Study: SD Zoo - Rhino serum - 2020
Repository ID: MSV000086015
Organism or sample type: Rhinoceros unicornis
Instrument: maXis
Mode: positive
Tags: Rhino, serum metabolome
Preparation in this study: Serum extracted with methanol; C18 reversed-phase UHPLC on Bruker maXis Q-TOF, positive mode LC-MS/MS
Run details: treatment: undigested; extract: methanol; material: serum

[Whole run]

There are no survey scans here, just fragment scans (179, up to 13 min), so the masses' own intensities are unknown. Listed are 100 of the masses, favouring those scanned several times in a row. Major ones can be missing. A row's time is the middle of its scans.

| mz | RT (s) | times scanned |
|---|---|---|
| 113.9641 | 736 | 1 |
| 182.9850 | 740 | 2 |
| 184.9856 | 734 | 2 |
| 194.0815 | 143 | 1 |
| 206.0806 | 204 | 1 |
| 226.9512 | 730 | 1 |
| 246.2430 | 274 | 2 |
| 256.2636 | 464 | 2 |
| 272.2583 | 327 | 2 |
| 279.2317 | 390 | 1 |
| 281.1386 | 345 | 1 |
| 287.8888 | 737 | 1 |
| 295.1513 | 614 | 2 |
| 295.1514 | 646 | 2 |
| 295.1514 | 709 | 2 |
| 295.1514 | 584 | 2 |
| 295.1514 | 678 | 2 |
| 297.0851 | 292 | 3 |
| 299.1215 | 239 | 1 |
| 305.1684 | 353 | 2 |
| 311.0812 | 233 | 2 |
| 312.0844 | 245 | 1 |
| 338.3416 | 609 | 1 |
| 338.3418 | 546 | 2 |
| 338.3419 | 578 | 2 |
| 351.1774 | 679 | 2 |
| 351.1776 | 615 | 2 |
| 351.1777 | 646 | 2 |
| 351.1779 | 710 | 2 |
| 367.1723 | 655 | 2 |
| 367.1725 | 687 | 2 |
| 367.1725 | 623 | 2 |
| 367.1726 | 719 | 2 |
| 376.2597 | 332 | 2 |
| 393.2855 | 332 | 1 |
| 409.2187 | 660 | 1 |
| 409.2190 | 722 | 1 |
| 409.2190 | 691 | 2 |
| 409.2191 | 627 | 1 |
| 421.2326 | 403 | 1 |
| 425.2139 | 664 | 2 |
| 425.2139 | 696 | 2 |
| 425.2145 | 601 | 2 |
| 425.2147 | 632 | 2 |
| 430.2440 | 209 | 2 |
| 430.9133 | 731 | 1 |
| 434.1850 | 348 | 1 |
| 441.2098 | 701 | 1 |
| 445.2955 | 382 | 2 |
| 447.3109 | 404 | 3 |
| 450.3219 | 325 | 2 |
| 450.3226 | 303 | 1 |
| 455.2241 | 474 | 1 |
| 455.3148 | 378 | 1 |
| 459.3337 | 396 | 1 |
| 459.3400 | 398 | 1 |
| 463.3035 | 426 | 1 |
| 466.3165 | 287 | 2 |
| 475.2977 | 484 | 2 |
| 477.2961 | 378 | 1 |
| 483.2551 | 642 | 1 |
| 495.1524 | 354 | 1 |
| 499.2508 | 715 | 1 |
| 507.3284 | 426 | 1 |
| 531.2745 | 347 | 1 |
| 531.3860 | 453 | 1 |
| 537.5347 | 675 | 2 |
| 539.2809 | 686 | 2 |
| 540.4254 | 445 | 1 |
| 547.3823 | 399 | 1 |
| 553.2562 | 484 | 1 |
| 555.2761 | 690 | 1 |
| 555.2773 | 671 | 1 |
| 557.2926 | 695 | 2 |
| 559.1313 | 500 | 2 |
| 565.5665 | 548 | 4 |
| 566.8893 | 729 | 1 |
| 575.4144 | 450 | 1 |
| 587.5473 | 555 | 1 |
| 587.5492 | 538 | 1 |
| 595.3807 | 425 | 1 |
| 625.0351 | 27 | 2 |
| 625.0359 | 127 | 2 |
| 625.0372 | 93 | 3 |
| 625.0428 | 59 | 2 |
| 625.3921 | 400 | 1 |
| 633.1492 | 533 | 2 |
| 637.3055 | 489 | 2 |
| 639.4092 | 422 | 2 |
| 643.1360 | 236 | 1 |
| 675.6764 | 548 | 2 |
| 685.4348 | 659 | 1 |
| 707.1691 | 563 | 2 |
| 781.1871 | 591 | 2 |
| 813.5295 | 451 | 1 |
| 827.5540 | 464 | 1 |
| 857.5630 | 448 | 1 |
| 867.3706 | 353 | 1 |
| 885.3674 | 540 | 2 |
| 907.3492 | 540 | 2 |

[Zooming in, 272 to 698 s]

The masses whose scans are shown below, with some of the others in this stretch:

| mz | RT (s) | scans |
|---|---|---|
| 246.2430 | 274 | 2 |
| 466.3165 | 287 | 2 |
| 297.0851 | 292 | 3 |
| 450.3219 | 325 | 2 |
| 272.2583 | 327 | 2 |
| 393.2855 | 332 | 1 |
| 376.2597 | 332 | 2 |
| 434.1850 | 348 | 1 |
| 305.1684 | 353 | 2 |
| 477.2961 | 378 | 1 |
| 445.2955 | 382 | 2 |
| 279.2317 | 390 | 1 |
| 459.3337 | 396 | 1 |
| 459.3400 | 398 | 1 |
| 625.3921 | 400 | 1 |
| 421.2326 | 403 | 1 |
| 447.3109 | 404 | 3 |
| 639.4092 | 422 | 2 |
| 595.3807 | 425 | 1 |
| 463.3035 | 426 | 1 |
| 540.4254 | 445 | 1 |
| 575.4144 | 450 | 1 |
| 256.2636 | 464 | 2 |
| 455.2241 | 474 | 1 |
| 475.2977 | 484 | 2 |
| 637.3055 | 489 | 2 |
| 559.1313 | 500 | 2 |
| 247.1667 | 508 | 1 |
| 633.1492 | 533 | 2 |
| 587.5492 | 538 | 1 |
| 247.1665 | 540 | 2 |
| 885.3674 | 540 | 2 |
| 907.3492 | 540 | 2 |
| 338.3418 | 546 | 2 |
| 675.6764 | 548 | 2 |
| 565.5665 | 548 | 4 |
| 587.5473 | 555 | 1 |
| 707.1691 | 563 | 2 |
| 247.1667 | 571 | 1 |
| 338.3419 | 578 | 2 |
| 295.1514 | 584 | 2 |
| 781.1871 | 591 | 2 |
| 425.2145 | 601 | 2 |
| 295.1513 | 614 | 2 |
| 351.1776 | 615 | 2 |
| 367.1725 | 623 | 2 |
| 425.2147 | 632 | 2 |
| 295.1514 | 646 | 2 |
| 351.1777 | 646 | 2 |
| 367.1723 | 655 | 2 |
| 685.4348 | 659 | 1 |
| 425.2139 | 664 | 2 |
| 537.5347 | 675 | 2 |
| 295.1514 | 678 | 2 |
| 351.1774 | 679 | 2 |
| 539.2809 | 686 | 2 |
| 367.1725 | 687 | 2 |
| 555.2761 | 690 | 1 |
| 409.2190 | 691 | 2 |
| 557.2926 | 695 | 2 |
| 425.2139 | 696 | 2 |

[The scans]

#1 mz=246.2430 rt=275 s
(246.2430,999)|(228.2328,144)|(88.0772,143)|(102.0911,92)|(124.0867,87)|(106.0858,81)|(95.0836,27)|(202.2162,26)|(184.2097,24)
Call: Composition C14H32NO2+; not identified further. (p = 1.00).
Peak assignments:
- 202.2162 C12H28NO+ loss of C2H4O
- 228.2328 C14H30NO+ loss of H2O
- 246.2430 precursor

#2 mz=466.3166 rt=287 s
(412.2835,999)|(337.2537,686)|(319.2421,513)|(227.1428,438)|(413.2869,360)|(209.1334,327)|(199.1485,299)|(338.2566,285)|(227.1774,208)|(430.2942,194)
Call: Tentative: glycocholic acid (C26H43NO6, [M+H]+), C(CC(C)C1CCC2C3C(O)CC4CC(O)CCC4(C)C3CC(O)C12C)C(=O)NCC(=O)O, or a close isomer. The spectrum does not separate it from glycohyocholic acid (CC(CCC(=O)NCC(=O)O)C1CCC2C3C(O)C(O)C4CC(O)CCC4(C)C3CCC12C). (Steroids and steroid derivatives).
Peak assignments:
- 199.1485 C15H19+
- 209.1334 C16H17+
- 227.1428 C16H19O+
- 319.2421 C24H31+
- 337.2537 C24H33O+
- 412.2835 C23H40O6+•

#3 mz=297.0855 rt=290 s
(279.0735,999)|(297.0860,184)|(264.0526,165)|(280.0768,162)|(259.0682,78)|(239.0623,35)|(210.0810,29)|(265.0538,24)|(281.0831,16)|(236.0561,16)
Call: Putatively Flunixin (C14H11F3N2O2, [M+H]+): Cc1c(Nc2ncccc2C(=O)O)cccc1C(F)(F)F.
Peak assignments:
- 239.0623 C11H9F2N2O2+ loss of C3H3F
- 259.0682 C14H9F2N2O+
- 279.0735 C14H10F3N2O+ loss of H2O
- 297.0860 precursor

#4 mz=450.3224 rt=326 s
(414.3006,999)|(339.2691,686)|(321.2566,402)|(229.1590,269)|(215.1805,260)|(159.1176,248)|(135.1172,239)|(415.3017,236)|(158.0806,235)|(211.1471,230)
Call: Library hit: glycodeoxycholic acid; C26H43NO5; [M+H]+; CC(CCC(=O)NCC(=O)O)C1CCC2C3CCC4CC(O)CCC4(C)C3CC(O)C12C. (Steroids and steroid derivatives).
Peak assignments:
- 135.1172 C10H15+
- 158.0806 C7H12NO3+
- 159.1176 C12H15+
- 215.1805 C16H23+
- 229.1590 C16H21O+
- 339.2691 C24H35O+
- 414.3006 C26H40NO3+ loss of 2 H2O

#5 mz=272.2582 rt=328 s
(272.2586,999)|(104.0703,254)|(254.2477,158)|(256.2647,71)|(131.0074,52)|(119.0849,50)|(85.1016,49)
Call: Likely formula C16H33NO2 ([M+H]+, ion C16H34NO2+). (p = 0.85).
Peak assignments:
- 85.1016 C6H13+
- 104.0703 C4H10NO2+
- 119.0849 C9H11+
- 254.2477 C16H32NO+ loss of H2O
- 272.2586 precursor
Possible structures for C16H33NO2 [M+H]+ (probability):
- 2-(Dodecyldimethylammonio)acetate, CCCCCCCCCCCC[N+](C)(C)CC(=O)[O-], p=0.45
- 4-dodecyl-4-oxidomorpholin-4-ium, CCCCCCCCCCCC[N+]1([O-])CCOCC1, p=0.06
- other, p=0.49

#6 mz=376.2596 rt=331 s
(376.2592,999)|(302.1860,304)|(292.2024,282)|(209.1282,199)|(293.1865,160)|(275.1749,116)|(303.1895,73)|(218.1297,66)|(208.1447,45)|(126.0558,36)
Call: Composition C21H34N3O3+; not identified further. (p = 0.94). Likely class: Benzene and substituted derivatives.
Peak assignments:
- 126.0558 C6H8NO2+
- 208.1447 C11H18N3O+
- 209.1282 C11H17N2O2+
- 218.1297 C12H16N3O+
- 275.1749 C16H23N2O2+
- 292.2024 C16H26N3O2+ loss of C5H8O
- 293.1865 C16H25N2O3+ loss of C5H9N
- 302.1860 C17H24N3O2+ loss of C4H10O
- 376.2592 precursor

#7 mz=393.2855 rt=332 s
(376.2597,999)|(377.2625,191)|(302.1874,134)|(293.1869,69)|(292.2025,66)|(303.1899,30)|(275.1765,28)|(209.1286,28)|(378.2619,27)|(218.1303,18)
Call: Tentatively CC(C)(C)C(=O)Nc1cc(NC(=O)C(C)(C)C)cc(NC(=O)C(C)(C)C)c1 (C21H33N3O3, [M+NH4]+). (p = 0.67). Likely class: Benzene and substituted derivatives.
Peak assignments:
- 292.2025 C16H26N3O2+
- 293.1869 C16H25N2O3+
- 302.1874 C19H26O3+•
- 376.2597 C21H34N3O3+ loss of NH3
Possible structures for C21H33N3O3 [M+NH4]+ (probability):
- CC(C)(C)C(=O)Nc1cc(NC(=O)C(C)(C)C)cc(NC(=O)C(C)(C)C)c1, p=0.67
- N-[3,5-bis(2-methylbutanoylamino)phenyl]-2-methylbutanamide, CCC(C)C(=O)Nc1cc(NC(=O)C(C)CC)cc(NC(=O)C(C)CC)c1, p=0.05
- other, p=0.28

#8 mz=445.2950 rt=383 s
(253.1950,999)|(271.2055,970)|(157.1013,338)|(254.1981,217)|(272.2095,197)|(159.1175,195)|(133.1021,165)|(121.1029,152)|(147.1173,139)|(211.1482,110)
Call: Likely formula C27H40O5 ([M+H]+, ion C27H41O5+). (p = 0.97). Likely class: Steroids and steroid derivatives.
Peak assignments:
- 133.1021 C10H13+
- 147.1173 C11H15+
- 157.1013 C12H13+
- 159.1175 C12H15+
- 211.1482 C16H19+
- 253.1950 C19H25+
- 271.2055 C19H27O+

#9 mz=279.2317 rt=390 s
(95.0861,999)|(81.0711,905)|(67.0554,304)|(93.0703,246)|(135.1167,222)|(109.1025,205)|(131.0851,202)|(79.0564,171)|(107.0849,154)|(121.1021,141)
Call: Best ion formula, uncertain: C18H31O2+. This scan alone may not settle the call. (p = 0.77).
Peak assignments:
- 93.0703 C7H9+
- 95.0861 C7H11+
- 107.0849 C8H11+
- 121.1021 C9H13+
- 131.0851 C10H11+
- 135.1167 C10H15+

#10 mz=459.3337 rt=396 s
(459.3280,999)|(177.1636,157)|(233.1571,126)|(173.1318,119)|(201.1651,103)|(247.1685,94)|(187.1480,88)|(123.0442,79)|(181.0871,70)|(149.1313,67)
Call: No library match. Formula: undetermined.

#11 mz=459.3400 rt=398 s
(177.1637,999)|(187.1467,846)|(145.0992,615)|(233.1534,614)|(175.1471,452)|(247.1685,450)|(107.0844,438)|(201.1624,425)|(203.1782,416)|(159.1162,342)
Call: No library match. Formula: undetermined.

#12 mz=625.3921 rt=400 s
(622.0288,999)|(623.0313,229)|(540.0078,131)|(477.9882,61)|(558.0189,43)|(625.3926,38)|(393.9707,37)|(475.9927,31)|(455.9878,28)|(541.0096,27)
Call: Best ion formula, uncertain: C34H57O10+. The call may need more than this one scan. Some main peaks are unassigned, so the spectrum may be mixed.

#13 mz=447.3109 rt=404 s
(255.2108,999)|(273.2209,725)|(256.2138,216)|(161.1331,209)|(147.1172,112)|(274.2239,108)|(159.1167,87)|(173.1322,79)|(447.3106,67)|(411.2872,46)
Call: Composition C27H43O5+; not identified further. (p = 1.00). Likely class: Steroids and steroid derivatives.
Peak assignments:
- 147.1172 C11H15+
- 159.1167 C12H15+
- 161.1331 C12H17+
- 173.1322 C13H17+
- 255.2108 C19H27+
- 273.2209 C19H29O+
- 447.3106 precursor

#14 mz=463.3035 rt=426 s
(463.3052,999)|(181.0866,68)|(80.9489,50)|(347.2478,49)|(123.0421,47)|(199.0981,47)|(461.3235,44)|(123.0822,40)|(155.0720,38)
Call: Best ion formula, uncertain: C25H44NaO6+.

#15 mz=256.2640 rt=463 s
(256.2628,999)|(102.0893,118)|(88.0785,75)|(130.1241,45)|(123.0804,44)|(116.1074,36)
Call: Likely formula C16H33NO ([M+H]+, ion C16H34NO+).

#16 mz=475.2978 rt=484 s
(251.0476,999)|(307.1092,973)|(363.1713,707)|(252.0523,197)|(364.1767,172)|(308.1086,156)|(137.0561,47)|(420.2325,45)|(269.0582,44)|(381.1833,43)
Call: Likely formula C28H43O4P ([M+H]+, ion C28H44O4P+). (p = 0.89). Likely class: Organic phosphoric acids and derivatives.
Peak assignments:
- 251.0476 C12H12O4P+
- 307.1092 C16H20O4P+
- 363.1713 C20H28O4P+

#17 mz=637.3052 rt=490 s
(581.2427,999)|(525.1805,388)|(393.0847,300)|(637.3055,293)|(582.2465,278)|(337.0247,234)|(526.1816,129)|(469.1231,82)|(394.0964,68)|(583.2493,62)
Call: Best ion formula, uncertain: C33H51O8P2+. (p = 0.58).
Peak assignments:
- 337.0247 C11H15O8P2+
- 525.1805 C25H35O8P2+
- 581.2427 C29H43O8P2+ loss of C4H8
- 637.3055 precursor
Possible structures for C33H50O8P2 [M+H]+ (probability):
- CC(C)(C)c1ccc(OP2(=O)OCC3(CO2)COP(=O)(Oc2ccc(C(C)(C)C)cc2C(C)(C)C)OC3)c(C(C)(C)C)c1, p=0.47
- other, p=0.53

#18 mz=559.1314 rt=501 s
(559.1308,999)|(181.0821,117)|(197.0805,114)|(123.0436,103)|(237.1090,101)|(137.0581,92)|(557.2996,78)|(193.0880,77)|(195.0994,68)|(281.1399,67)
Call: Best formula C22H19FN8O9 as [M+H]+; not identified further.
Peak assignments:
- 197.0805 C10H13O4+
- 281.1399 C16H17N4O+
- 559.1308 precursor

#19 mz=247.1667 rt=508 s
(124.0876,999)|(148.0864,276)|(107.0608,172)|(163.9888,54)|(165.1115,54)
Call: Best ion formula, uncertain: C12H19N6+. (p = 0.74).
Peak assignments:
- 107.0608 C6H7N2+
- 124.0876 C6H10N3+
- 148.0864 C8H10N3+ loss of C4H9N3

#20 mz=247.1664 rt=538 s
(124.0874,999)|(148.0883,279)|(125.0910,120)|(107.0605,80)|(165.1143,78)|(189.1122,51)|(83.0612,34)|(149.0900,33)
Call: Best ion formula, uncertain: C12H19N6+. (p = 0.74).
Peak assignments:
- 107.0605 C6H7N2+
- 124.0874 C6H10N3+
- 165.1143 C8H13N4+ loss of C4H6N2

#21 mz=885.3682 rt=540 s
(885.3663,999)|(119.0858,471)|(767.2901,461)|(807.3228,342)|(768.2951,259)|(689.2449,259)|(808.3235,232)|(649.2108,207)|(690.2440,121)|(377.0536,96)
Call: Tentatively CC(C)(c1ccccc1)c1ccc(OP2(=O)OCC3(CO2)COP(=O)(Oc2ccc(C(C)(C)c4ccccc4)cc2C(C)(C)c2ccccc2)OC3)c(C(C)(C)c2ccccc2)c1 (C53H58O8P2, [M+H]+). (p = 0.55).
Peak assignments:
- 119.0858 C9H11+
- 649.2108 C35H39O8P2+
- 690.2440 C45H40O3P2+•
- 767.2901 C44H49O8P2+
- 768.2951 C51H46O3P2+•
- 807.3228 C47H53O8P2+ loss of C6H6
- 885.3663 precursor
Possible structures for C53H58O8P2 [M+H]+ (probability):
- CC(C)(c1ccccc1)c1ccc(OP2(=O)OCC3(CO2)COP(=O)(Oc2ccc(C(C)(C)c4ccccc4)cc2C(C)(C)c2ccccc2)OC3)c(C(C)(C)c2ccccc2)c1, p=0.55
- other, p=0.45

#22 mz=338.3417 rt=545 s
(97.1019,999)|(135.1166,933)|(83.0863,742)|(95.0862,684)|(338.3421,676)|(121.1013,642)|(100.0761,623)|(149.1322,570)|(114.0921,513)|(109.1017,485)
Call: Likely formula C22H43NO ([M+H]+, ion C22H44NO+). (p = 0.97). Likely class: Fatty Acyls.
Peak assignments:
- 83.0863 C6H11+
- 95.0862 C7H11+
- 97.1019 C7H13+
- 100.0761 C5H10NO+
- 109.1017 C8H13+
- 114.0921 C6H12NO+
- 121.1013 C9H13+
- 135.1166 C10H15+
- 149.1322 C11H17+
- 338.3421 precursor

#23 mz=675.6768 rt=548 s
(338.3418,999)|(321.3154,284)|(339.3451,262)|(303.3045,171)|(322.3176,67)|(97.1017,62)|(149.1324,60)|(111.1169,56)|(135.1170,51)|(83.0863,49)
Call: Elutes with scan 22, and together they fit one molecule, C22H43NO, as [M+H]+ there and [2M+H]+ here. So this ion is probably C44H87N2O2+.
Peak assignments:
- 83.0863 C6H11+
- 97.1017 C7H13+
- 111.1169 C8H15+
- 135.1170 C10H15+
- 149.1324 C11H17+
- 303.3045 C22H39+
- 321.3154 C22H41O+
- 338.3418 C22H44NO+

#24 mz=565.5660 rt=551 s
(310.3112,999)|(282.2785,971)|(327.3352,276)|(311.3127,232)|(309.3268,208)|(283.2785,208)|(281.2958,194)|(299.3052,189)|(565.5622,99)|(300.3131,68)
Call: Likely N-[2-(hexadecanoylamino)ethyl]octadecanamide, CCCCCCCCCCCCCCCCCC(=O)NCCNC(=O)CCCCCCCCCCCCCCC or a close isomer (C36H72N2O2, [M+H]+). (p = 0.72).
Peak assignments:
- 281.2958 C18H37N2+
- 282.2785 C18H36NO+
- 299.3052 C18H39N2O+
- 309.3268 C20H41N2+
- 310.3112 C20H40NO+
- 565.5622 precursor

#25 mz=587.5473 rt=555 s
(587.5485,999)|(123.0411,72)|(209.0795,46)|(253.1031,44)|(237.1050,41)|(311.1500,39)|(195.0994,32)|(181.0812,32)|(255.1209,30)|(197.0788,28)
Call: Composition C36H72N2NaO2+; not identified further. This ion alone may not settle the call.

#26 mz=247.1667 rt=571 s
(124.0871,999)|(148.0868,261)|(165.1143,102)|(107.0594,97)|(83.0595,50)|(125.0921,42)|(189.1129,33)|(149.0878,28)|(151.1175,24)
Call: Best ion formula, uncertain: C12H19N6+. (p = 0.74).
Peak assignments:
- 83.0595 C4H7N2+
- 124.0871 C6H10N3+
- 148.0868 C8H10N3+ loss of C4H9N3
- 165.1143 C8H13N4+ loss of C4H6N2

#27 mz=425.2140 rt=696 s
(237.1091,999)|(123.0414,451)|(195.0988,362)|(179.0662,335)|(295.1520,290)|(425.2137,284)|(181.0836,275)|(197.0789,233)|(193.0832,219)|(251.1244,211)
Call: Likely formula C20H34O8 ([M+Na]+, ion C20H34NaO8+). (p = 0.90).
Peak assignments:
- 181.0836 C8H14NaO3+
- 193.0832 C9H14NaO3+
- 195.0988 C9H16NaO3+
- 197.0789 C8H14NaO4+
- 237.1091 C11H18NaO4+
- 295.1520 C14H24NaO5+
- 425.2137 precursor

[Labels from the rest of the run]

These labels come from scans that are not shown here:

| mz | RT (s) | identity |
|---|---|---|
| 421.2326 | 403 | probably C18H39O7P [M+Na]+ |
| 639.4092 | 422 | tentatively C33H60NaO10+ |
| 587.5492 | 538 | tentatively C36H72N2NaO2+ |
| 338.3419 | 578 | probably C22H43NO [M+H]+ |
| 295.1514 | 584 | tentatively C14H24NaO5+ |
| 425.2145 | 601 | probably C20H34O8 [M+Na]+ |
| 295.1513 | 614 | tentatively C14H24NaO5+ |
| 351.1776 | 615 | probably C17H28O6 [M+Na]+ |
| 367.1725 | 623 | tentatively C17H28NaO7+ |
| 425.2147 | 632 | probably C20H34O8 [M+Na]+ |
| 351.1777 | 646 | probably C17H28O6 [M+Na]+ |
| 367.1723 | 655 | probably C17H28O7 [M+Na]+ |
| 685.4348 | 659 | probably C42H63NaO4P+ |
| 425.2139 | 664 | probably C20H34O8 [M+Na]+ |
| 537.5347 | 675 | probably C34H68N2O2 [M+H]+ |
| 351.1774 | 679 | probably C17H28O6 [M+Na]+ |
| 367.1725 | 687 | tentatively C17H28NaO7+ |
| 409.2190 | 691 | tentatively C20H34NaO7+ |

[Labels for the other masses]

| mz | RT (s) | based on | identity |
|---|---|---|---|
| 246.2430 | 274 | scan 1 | C14H32NO2+ |
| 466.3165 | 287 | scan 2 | tentatively glycocholic acid or an isomer, C26H43NO6 [M+H]+ |
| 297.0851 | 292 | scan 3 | putatively Flunixin, C14H11F3N2O2 [M+H]+ |
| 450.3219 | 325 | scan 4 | putatively glycodeoxycholic acid, C26H43NO5 [M+H]+ |
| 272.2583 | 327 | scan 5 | probably C16H33NO2 [M+H]+ |
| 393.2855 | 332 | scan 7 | tentatively CC(C)(C)C(=O)Nc1cc(NC(=O)C(C)(C)C)cc(NC(=O)C(C)(C)C)c1, C21H33N3O3 [M+NH4]+, usually a lab contaminant |
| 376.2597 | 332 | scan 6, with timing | probably [M+H]+ of the molecule that gives 393.2855 (C21H33N3O3), usually a lab contaminant |
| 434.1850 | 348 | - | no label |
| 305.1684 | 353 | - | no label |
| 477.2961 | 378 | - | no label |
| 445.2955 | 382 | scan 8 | probably C27H40O5 [M+H]+ |
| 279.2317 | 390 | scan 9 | tentatively C18H31O2+ |
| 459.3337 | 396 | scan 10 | no label |
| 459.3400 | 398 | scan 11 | no label |
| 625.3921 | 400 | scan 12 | tentatively C34H57O10+ (the spectrum may be mixed) |
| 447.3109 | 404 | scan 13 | C27H43O5+ |
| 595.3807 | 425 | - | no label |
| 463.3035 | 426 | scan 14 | tentatively C25H44NaO6+ |
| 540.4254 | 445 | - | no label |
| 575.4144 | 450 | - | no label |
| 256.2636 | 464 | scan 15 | probably C16H33NO [M+H]+ |
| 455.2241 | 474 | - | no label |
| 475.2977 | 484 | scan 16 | probably C28H43O4P [M+H]+ |
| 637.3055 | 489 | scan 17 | tentatively C33H51O8P2+ |
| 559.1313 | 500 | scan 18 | probably C22H19FN8O9 [M+H]+ |
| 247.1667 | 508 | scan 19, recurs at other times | tentatively C12H19N6+ (perhaps background, or a peak's tail) |
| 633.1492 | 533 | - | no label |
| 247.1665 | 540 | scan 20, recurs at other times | tentatively C12H19N6+ (perhaps background, or a peak's tail) |
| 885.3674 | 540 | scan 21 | tentatively CC(C)(c1ccccc1)c1ccc(OP2(=O)OCC3(CO2)COP(=O)(Oc2ccc(C(C)(C)c4ccccc4)cc2C(C)(C)c2ccccc2)OC3)c(C(C)(C)c2ccccc2)c1, C53H58O8P2 [M+H]+, usually a lab contaminant |
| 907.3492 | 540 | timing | probably [M+Na]+ of the molecule that gives 885.3674 (C53H58O8P2), usually a lab contaminant |
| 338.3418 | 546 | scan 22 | probably C22H43NO [M+H]+ |
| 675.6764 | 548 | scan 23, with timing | probably [2M+H]+ of the molecule that gives 338.3418 (C22H43NO) |
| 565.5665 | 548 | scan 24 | likely N-[2-(hexadecanoylamino)ethyl]octadecanamide or an isomer, C36H72N2O2 [M+H]+, usually a lab contaminant |
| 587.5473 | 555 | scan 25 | probably C36H72N2NaO2+ |
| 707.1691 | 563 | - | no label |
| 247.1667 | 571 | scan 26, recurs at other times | tentatively C12H19N6+ (perhaps background, or a peak's tail) |
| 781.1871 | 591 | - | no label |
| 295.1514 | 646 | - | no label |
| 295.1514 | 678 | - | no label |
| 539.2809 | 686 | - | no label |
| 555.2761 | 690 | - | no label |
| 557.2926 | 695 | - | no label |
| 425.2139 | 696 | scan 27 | probably C20H34O8 [M+Na]+ |

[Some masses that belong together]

- At 332 s, 2 masses probably come from one molecule, tentatively CC(C)(C)C(=O)Nc1cc(NC(=O)C(C)(C)C)cc(NC(=O)C(C)(C)C)c1 (C21H33N3O3), usually a lab contaminant: 393.2855 [M+NH4]+ and 376.2597 [M+H]+.
- At 540 s, 2 masses probably come from one molecule, tentatively CC(C)(c1ccccc1)c1ccc(OP2(=O)OCC3(CO2)COP(=O)(Oc2ccc(C(C)(C)c4ccccc4)cc2C(C)(C)c2ccccc2)OC3)c(C(C)(C)c2ccccc2)c1 (C53H58O8P2), usually a lab contaminant: 885.3674 [M+H]+ and 907.3492 [M+Na]+.
- At 546 s, 2 masses probably come from one molecule, C22H43NO: 338.3418 [M+H]+ and 675.6764 [2M+H]+.